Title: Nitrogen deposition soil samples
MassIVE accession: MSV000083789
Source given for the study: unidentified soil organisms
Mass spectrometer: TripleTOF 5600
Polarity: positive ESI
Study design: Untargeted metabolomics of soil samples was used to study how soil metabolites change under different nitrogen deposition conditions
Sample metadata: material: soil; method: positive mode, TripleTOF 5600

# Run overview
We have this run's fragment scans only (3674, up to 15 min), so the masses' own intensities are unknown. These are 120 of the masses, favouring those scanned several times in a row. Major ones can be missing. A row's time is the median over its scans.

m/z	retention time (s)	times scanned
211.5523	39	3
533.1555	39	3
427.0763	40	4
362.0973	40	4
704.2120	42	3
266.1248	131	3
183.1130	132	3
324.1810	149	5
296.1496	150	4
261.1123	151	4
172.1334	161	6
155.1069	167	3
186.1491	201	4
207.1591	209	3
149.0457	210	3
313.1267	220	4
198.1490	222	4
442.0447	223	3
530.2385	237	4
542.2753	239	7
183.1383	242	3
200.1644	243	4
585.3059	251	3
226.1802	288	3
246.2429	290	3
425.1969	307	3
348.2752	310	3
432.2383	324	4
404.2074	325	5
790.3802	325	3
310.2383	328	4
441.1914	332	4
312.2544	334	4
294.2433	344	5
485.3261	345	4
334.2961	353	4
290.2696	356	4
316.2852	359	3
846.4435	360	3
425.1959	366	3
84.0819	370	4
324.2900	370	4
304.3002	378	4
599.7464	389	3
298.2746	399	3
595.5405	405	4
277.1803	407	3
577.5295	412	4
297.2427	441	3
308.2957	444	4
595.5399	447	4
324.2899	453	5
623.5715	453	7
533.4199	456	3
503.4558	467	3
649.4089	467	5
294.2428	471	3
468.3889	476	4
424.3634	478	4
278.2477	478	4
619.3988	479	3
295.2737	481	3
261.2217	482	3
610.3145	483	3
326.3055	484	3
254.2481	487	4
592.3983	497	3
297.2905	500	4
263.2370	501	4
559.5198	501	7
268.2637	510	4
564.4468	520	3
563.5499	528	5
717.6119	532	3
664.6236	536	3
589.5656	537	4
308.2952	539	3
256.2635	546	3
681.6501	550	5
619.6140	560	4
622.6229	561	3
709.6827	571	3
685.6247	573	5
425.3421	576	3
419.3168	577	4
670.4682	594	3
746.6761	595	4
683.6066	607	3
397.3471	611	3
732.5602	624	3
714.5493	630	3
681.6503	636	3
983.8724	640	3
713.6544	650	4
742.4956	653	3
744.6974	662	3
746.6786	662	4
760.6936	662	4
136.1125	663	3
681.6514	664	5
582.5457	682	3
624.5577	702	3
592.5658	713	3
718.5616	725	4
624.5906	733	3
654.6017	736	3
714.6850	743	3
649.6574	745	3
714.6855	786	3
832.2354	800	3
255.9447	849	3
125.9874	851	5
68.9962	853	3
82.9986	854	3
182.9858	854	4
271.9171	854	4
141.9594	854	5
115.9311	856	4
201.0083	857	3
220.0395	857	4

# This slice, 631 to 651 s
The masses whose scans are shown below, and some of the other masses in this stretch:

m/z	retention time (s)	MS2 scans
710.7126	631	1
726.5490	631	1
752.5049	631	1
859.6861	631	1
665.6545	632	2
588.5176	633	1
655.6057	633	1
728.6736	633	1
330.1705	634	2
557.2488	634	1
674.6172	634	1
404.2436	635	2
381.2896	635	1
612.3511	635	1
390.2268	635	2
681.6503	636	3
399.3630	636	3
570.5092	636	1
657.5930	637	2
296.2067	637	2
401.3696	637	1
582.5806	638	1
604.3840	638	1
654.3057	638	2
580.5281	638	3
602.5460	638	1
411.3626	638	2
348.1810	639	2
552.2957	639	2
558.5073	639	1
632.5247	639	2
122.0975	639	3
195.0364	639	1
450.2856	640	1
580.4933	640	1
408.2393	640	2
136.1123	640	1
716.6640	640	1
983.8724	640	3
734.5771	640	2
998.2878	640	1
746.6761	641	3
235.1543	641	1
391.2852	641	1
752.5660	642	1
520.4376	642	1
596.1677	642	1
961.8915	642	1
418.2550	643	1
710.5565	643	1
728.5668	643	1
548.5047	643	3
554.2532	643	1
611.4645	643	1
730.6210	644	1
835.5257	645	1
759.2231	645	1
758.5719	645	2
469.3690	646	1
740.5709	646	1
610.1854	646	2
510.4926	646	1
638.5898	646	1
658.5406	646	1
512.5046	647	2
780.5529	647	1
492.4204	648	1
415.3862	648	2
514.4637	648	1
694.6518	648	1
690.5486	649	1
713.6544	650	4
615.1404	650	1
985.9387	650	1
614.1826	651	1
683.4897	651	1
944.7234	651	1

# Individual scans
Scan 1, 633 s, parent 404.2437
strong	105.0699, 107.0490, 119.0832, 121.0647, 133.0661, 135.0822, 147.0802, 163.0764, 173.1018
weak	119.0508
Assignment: Composition C23H34NO5+; not identified further.

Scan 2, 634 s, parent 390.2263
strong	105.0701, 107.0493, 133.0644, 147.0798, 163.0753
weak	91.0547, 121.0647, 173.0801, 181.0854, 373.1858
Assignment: Composition C22H32NO5+; not identified further.

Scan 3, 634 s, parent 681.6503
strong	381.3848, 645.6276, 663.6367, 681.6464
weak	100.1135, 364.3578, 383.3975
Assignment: Ion C42H85N2O4+, likely [M+H]+ of C42H84N2O4; structure open. Class: Fatty Acyls.
Structure candidates for C42H84N2O4 [M+H]+, most likely first:
  CCCCCCC(O)CCCCCCCCCCC(=O)NCCCCCCNC(=O)CCCCCCCCCCC(O)CCCCCC 46%
  CCCCCCCCC(O)CCCCCCCCC(=O)NCCCCCCNC(=O)CCCCCCCCC(O)CCCCCCCC 5%
  other 49%

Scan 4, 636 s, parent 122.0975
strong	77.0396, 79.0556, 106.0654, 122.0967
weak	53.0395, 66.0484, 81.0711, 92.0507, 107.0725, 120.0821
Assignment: Ion C8H12N+, likely [M+H]+ of C8H11N; structure open. Class: Pyridines and derivatives.
Structure candidates for C8H11N [M+H]+, most likely first:
  2,4,6-Trimethylpyridine, Cc1cc(C)nc(C)c1 28%
  2,3,6-trimethylpyridine, Cc1ccc(C)c(C)n1 6%
  2,3,5-Trimethylpyridine, Cc1cnc(C)c(C)c1 4%
  other 62%

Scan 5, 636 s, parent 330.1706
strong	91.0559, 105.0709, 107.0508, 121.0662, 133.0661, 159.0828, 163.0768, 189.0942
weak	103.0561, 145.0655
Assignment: Formula C19H20O4, ion [M+NH4]+. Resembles 2,2`-{Methylenebis[(4,1-phenylene)oxymethylene]}bis(oxirane) (c1cc(OCC2CO2)ccc1Cc1ccc(OCC2CO2)cc1) but not peak for peak; possibly an isomer.

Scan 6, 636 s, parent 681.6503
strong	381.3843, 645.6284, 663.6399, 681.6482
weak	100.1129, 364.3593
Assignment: Ion C42H85N2O4+, likely [M+H]+ of C42H84N2O4; structure open.
Structure candidates for C42H84N2O4 [M+H]+, most likely first:
  CCCCCCC(O)CCCCCCCCCCC(=O)NCCCCCCNC(=O)CCCCCCCCCCC(O)CCCCCC 46%
  CCCCCCCCC(O)CCCCCCCCC(=O)NCCCCCCNC(=O)CCCCCCCCC(O)CCCCCCCC 5%
  other 49%

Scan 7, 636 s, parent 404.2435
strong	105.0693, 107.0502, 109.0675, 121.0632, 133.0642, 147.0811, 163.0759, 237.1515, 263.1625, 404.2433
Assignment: Ion C23H34NO5+, likely [M+H]+ of C23H33NO5; structure open.

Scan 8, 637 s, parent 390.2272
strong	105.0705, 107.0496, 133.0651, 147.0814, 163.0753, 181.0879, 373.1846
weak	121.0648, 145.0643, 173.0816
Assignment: Composition C22H32NO5+; not identified further.

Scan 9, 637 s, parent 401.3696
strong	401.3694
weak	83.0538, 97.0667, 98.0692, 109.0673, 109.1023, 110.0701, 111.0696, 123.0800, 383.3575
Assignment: Neutral losses: H2O to 383.3575. Tentative composition C28H47O+. What was isolated is the M+2 isotope of that ion.

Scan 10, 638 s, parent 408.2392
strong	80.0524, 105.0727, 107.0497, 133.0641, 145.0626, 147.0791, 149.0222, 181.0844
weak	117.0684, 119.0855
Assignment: Composition C22H34NO6+; not identified further. This ion alone may not settle the call.

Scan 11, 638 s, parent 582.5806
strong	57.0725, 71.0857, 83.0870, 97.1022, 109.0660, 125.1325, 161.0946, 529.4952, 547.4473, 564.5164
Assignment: Fragments with one fitting formula: 125.1325 C9H17+, 97.1022 C7H13+, 83.0870 C6H11+, 71.0857 C5H11+. No formula scored well. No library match.

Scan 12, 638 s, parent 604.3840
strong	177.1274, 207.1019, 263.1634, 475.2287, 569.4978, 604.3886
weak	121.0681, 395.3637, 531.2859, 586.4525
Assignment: [M+NH4]+ of C34H50O8, probably Cc1cc(CCC(=O)OCCOCCOCCOC(=O)CCc2cc(C)c(O)c(C(C)(C)C)c2)cc(C(C)(C)C)c1O. Class: Benzene and substituted derivatives. A better scan would help confirm this.
Structure candidates for C34H50O8 [M+NH4]+, most likely first:
  Cc1cc(CCC(=O)OCCOCCOCCOC(=O)CCc2cc(C)c(O)c(C(C)(C)C)c2)cc(C(C)(C)C)c1O 74%
  other 26%

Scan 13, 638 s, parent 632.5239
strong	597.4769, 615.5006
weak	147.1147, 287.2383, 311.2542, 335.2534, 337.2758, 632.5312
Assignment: Neutral losses: NH3 to 615.5006. Composition C39H70NO5+; not identified further. A better scan would help confirm this.

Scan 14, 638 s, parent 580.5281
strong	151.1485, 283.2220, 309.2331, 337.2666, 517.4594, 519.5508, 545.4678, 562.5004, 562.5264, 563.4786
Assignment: Fragments with one fitting formula: 151.1485 C11H19+. No formula scored well. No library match.

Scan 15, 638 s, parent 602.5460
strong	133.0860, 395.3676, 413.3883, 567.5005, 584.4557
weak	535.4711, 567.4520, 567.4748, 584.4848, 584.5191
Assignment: No formula scored well. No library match.

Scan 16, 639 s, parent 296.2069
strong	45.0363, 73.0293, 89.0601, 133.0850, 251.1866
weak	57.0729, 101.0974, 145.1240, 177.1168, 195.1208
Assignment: Ion C13H30NO6+, likely [M+NH4]+ of C13H26O6; structure open.
Structure candidates for C13H26O6 [M+NH4]+, most likely first:
  CCCCOCCOCCOCCOCCOC=O (in silico) 22%
  other 78%

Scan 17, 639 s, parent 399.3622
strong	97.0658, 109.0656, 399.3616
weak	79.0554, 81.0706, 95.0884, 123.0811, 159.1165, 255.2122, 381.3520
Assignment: Neutral losses: H2O to 381.3520. Tentatively campest-4-en-3-one, CC(C)C(C)CCC(C)C1CCC2C3CCC4=CC(=O)CCC4(C)C3CCC12C (C28H46O, [M+H]+). Class: Steroids and steroid derivatives.
Structure candidates for C28H46O [M+H]+, most likely first:
  campest-4-en-3-one, CC(C)C(C)CCC(C)C1CCC2C3CCC4=CC(=O)CCC4(C)C3CCC12C 69%
  CCC(C)CCCC(C)C1CCC2C3CCC4=CC(=O)CCC4(C)C3CCC12C 3%
  other 28%

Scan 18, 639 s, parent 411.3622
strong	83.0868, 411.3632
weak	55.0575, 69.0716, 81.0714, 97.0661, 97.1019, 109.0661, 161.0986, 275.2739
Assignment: Tentatively Stigmasta-4,22-dien-3-one, CCC(C=CC(C)C1CCC2C3CCC4=CC(=O)CCC4(C)C3CCC12C)C(C)C (C29H46O, [M+H]+). Class: Steroids and steroid derivatives.
Structure candidates for C29H46O [M+H]+, most likely first:
  Stigmasta-4,22-dien-3-one, CCC(C=CC(C)C1CCC2C3CCC4=CC(=O)CCC4(C)C3CCC12C)C(C)C 55%
  other 45%

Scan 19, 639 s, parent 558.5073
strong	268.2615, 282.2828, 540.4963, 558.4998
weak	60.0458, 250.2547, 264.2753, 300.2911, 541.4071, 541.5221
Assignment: Neutral losses: H2O to 540.4963. Ion C33H68NO5+, likely [M+H]+ of C33H67NO5; structure open. A better scan would help confirm this.

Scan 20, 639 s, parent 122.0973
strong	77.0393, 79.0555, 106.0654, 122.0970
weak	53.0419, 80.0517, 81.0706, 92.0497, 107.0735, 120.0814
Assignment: Ion C8H12N+, likely [M+H]+ of C8H11N; structure open. Class: Pyridines and derivatives.
Structure candidates for C8H11N [M+H]+, most likely first:
  2,4,6-Trimethylpyridine, Cc1cc(C)nc(C)c1 28%
  2,3,6-trimethylpyridine, Cc1ccc(C)c(C)n1 6%
  2,3,5-Trimethylpyridine, Cc1cnc(C)c(C)c1 4%
  other 62%

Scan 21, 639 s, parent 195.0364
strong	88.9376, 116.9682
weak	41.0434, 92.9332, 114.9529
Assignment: Likely inorganic or metal-containing ion.

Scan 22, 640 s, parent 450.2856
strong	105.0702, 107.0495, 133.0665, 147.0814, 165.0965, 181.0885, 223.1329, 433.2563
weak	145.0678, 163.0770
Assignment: Composition C25H40NO6+; not identified further. Class: Benzene and substituted derivatives.

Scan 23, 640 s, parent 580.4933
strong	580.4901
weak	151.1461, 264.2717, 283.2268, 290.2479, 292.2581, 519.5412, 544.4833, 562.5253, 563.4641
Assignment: Elutes with scan 19, and together they fit one molecule, C33H67NO5, as [M+H]+ there and [M+Na]+ here. From this scan alone: Neutral losses: NH3 to 563.4641. Tentative composition C35H66NO5+.

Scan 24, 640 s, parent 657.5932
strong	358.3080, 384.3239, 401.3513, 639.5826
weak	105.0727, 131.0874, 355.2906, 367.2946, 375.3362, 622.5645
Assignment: Ion C42H77N2O3+, likely [M+H]+ of C42H76N2O3; structure open. Class: Fatty Acyls.

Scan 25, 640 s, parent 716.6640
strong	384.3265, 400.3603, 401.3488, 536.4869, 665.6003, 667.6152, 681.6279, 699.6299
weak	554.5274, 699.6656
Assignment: Neutral losses: H2O + NH3 to 681.6279. No formula scored well. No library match.

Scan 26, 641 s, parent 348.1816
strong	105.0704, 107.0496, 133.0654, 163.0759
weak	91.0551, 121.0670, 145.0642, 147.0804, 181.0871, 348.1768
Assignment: Ion C19H26NO5+, likely [M+NH4]+ of C19H22O5; structure open.
Structure candidates for C19H22O5 [M+NH4]+, most likely first:
  OCC(O)COc1ccc(Cc2ccc(OCC3CO3)cc2)cc1 13%
  OCC(O)COc1ccccc1Cc1ccccc1OCC1CO1 6%
  OCC(O)COc1ccccc1Cc1ccc(OCC2CO2)cc1 5%
  other 76%

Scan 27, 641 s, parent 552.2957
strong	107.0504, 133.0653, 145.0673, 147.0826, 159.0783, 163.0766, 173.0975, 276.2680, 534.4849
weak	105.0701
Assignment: Tentative composition C32H42NO7+. A better scan would help confirm this.

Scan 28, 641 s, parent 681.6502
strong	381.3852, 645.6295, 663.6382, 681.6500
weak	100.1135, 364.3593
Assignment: Composition C42H85N2O4+; not identified further.

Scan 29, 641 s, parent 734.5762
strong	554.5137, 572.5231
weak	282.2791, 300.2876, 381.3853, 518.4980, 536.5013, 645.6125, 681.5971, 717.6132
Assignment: Ion C40H80NO10+, likely [M+H]+ of C40H79NO10; structure open. Class: Sphingolipids.

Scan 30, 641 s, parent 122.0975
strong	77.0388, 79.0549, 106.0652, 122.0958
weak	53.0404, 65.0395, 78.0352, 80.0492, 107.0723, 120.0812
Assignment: Ion C8H12N+, likely [M+H]+ of C8H11N; structure open.
Structure candidates for C8H11N [M+H]+, most likely first:
  2,4,6-Trimethylpyridine, Cc1cc(C)nc(C)c1 28%
  2,3,6-trimethylpyridine, Cc1ccc(C)c(C)n1 6%
  2,3,5-Trimethylpyridine, Cc1cnc(C)c(C)c1 4%
  other 62%

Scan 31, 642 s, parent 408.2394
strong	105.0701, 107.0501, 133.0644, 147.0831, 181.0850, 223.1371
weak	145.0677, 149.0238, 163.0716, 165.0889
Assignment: Composition C22H34NO6+; not identified further.

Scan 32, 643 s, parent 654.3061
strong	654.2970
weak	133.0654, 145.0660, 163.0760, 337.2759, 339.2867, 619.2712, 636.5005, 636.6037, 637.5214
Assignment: Neutral losses: H2O + NH3 to 619.2712. No formula scored well. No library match.

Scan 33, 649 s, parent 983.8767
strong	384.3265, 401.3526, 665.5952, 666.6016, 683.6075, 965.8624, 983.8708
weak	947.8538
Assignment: Neutral losses: H2O to 965.8624, 2 H2O to 947.8538. No formula scored well. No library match.

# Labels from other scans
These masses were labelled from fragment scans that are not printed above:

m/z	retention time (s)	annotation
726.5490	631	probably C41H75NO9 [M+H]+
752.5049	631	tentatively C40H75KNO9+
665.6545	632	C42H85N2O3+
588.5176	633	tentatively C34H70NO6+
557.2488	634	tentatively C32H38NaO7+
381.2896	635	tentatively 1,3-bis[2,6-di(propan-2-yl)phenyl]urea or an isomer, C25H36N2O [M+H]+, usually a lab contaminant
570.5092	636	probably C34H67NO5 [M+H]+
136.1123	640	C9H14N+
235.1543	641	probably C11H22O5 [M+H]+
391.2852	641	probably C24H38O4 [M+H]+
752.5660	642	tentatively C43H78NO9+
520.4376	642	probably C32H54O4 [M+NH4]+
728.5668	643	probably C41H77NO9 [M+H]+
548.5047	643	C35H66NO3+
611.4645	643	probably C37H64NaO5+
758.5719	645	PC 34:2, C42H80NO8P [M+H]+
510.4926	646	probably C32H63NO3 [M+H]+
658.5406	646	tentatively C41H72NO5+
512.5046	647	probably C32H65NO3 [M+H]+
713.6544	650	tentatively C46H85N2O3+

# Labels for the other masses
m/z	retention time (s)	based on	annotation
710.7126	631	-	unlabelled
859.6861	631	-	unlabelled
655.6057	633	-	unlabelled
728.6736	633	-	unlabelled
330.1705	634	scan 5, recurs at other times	tentatively 2,2`-{Methylenebis[(4,1-phenylene)oxymethylene]}bis(oxirane) or an isomer, C19H20O4 [M+NH4]+, usually a lab contaminant (perhaps background, or a peak's tail)
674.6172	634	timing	probably [M+NH4]+ of the molecule that gives 657.5930 (C42H76N2O3)
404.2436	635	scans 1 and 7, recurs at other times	probably C23H33NO5 [M+H]+ (perhaps background, or a peak's tail)
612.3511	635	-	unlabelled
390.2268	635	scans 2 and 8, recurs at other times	C22H32NO5+ (perhaps background, or a peak's tail)
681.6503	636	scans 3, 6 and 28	probably C42H84N2O4 [M+H]+
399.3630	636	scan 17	tentatively campest-4-en-3-one, C28H46O [M+H]+
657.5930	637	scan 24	probably C42H76N2O3 [M+H]+
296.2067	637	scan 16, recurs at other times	probably C13H26O6 [M+NH4]+ (perhaps background, or a peak's tail)
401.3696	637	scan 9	perhaps an isotope peak of C28H47O+
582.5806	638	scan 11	unlabelled
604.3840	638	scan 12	likely Cc1cc(CCC(=O)OCCOCCOCCOC(=O)CCc2cc(C)c(O)c(C(C)(C)C)c2)cc(C(C)(C)C)c1O, C34H50O8 [M+NH4]+, usually a lab contaminant
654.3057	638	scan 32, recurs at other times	unlabelled (perhaps background, or a peak's tail)
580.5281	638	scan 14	unlabelled
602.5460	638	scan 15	unlabelled
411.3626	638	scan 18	tentatively Stigmasta-4,22-dien-3-one, C29H46O [M+H]+
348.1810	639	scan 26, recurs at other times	probably C19H22O5 [M+NH4]+ (perhaps background, or a peak's tail)
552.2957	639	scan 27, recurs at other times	tentatively C32H42NO7+ (perhaps background, or a peak's tail)
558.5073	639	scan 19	probably C33H67NO5 [M+H]+
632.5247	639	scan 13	probably C39H70NO5+
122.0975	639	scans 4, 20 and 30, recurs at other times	probably C8H11N [M+H]+ (perhaps background, or a peak's tail)
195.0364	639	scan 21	probably an inorganic or metal-containing ion
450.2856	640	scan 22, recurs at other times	C25H40NO6+ (perhaps background, or a peak's tail)
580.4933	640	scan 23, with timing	tentatively C35H66NO5+, though it may just be [M+Na]+ of the molecule that gives 558.5073 (C33H67NO5)
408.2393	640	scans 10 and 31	probably C22H34NO6+
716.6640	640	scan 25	unlabelled
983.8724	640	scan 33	unlabelled
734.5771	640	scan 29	probably C40H79NO10 [M+H]+
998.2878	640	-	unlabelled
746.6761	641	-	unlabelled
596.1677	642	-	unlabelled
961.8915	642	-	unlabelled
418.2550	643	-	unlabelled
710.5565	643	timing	probably [M+H-H2O]+ of the molecule that gives 728.5668 (C41H77NO9)
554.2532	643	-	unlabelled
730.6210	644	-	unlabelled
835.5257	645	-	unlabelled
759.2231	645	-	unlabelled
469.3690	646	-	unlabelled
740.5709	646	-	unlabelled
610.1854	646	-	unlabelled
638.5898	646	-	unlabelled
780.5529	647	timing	probably [M+Na]+ of the molecule that gives 758.5719 (PC 34:2)
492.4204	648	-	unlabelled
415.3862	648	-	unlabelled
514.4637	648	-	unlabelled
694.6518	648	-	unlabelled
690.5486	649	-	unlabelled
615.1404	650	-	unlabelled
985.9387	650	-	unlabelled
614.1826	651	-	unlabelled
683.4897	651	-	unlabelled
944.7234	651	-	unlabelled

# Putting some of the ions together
- At 637 s, 2 masses probably come from one molecule, C42H76N2O3: 657.5930 [M+H]+ and 674.6172 [M+NH4]+.
- At 643 s, 2 masses probably come from one molecule, C41H77NO9: 728.5668 [M+H]+ and 710.5565 [M+H-H2O]+.
- At 645 s, 2 masses probably come from one molecule, PC 34:2 (C42H80NO8P): 758.5719 [M+H]+ and 780.5529 [M+Na]+.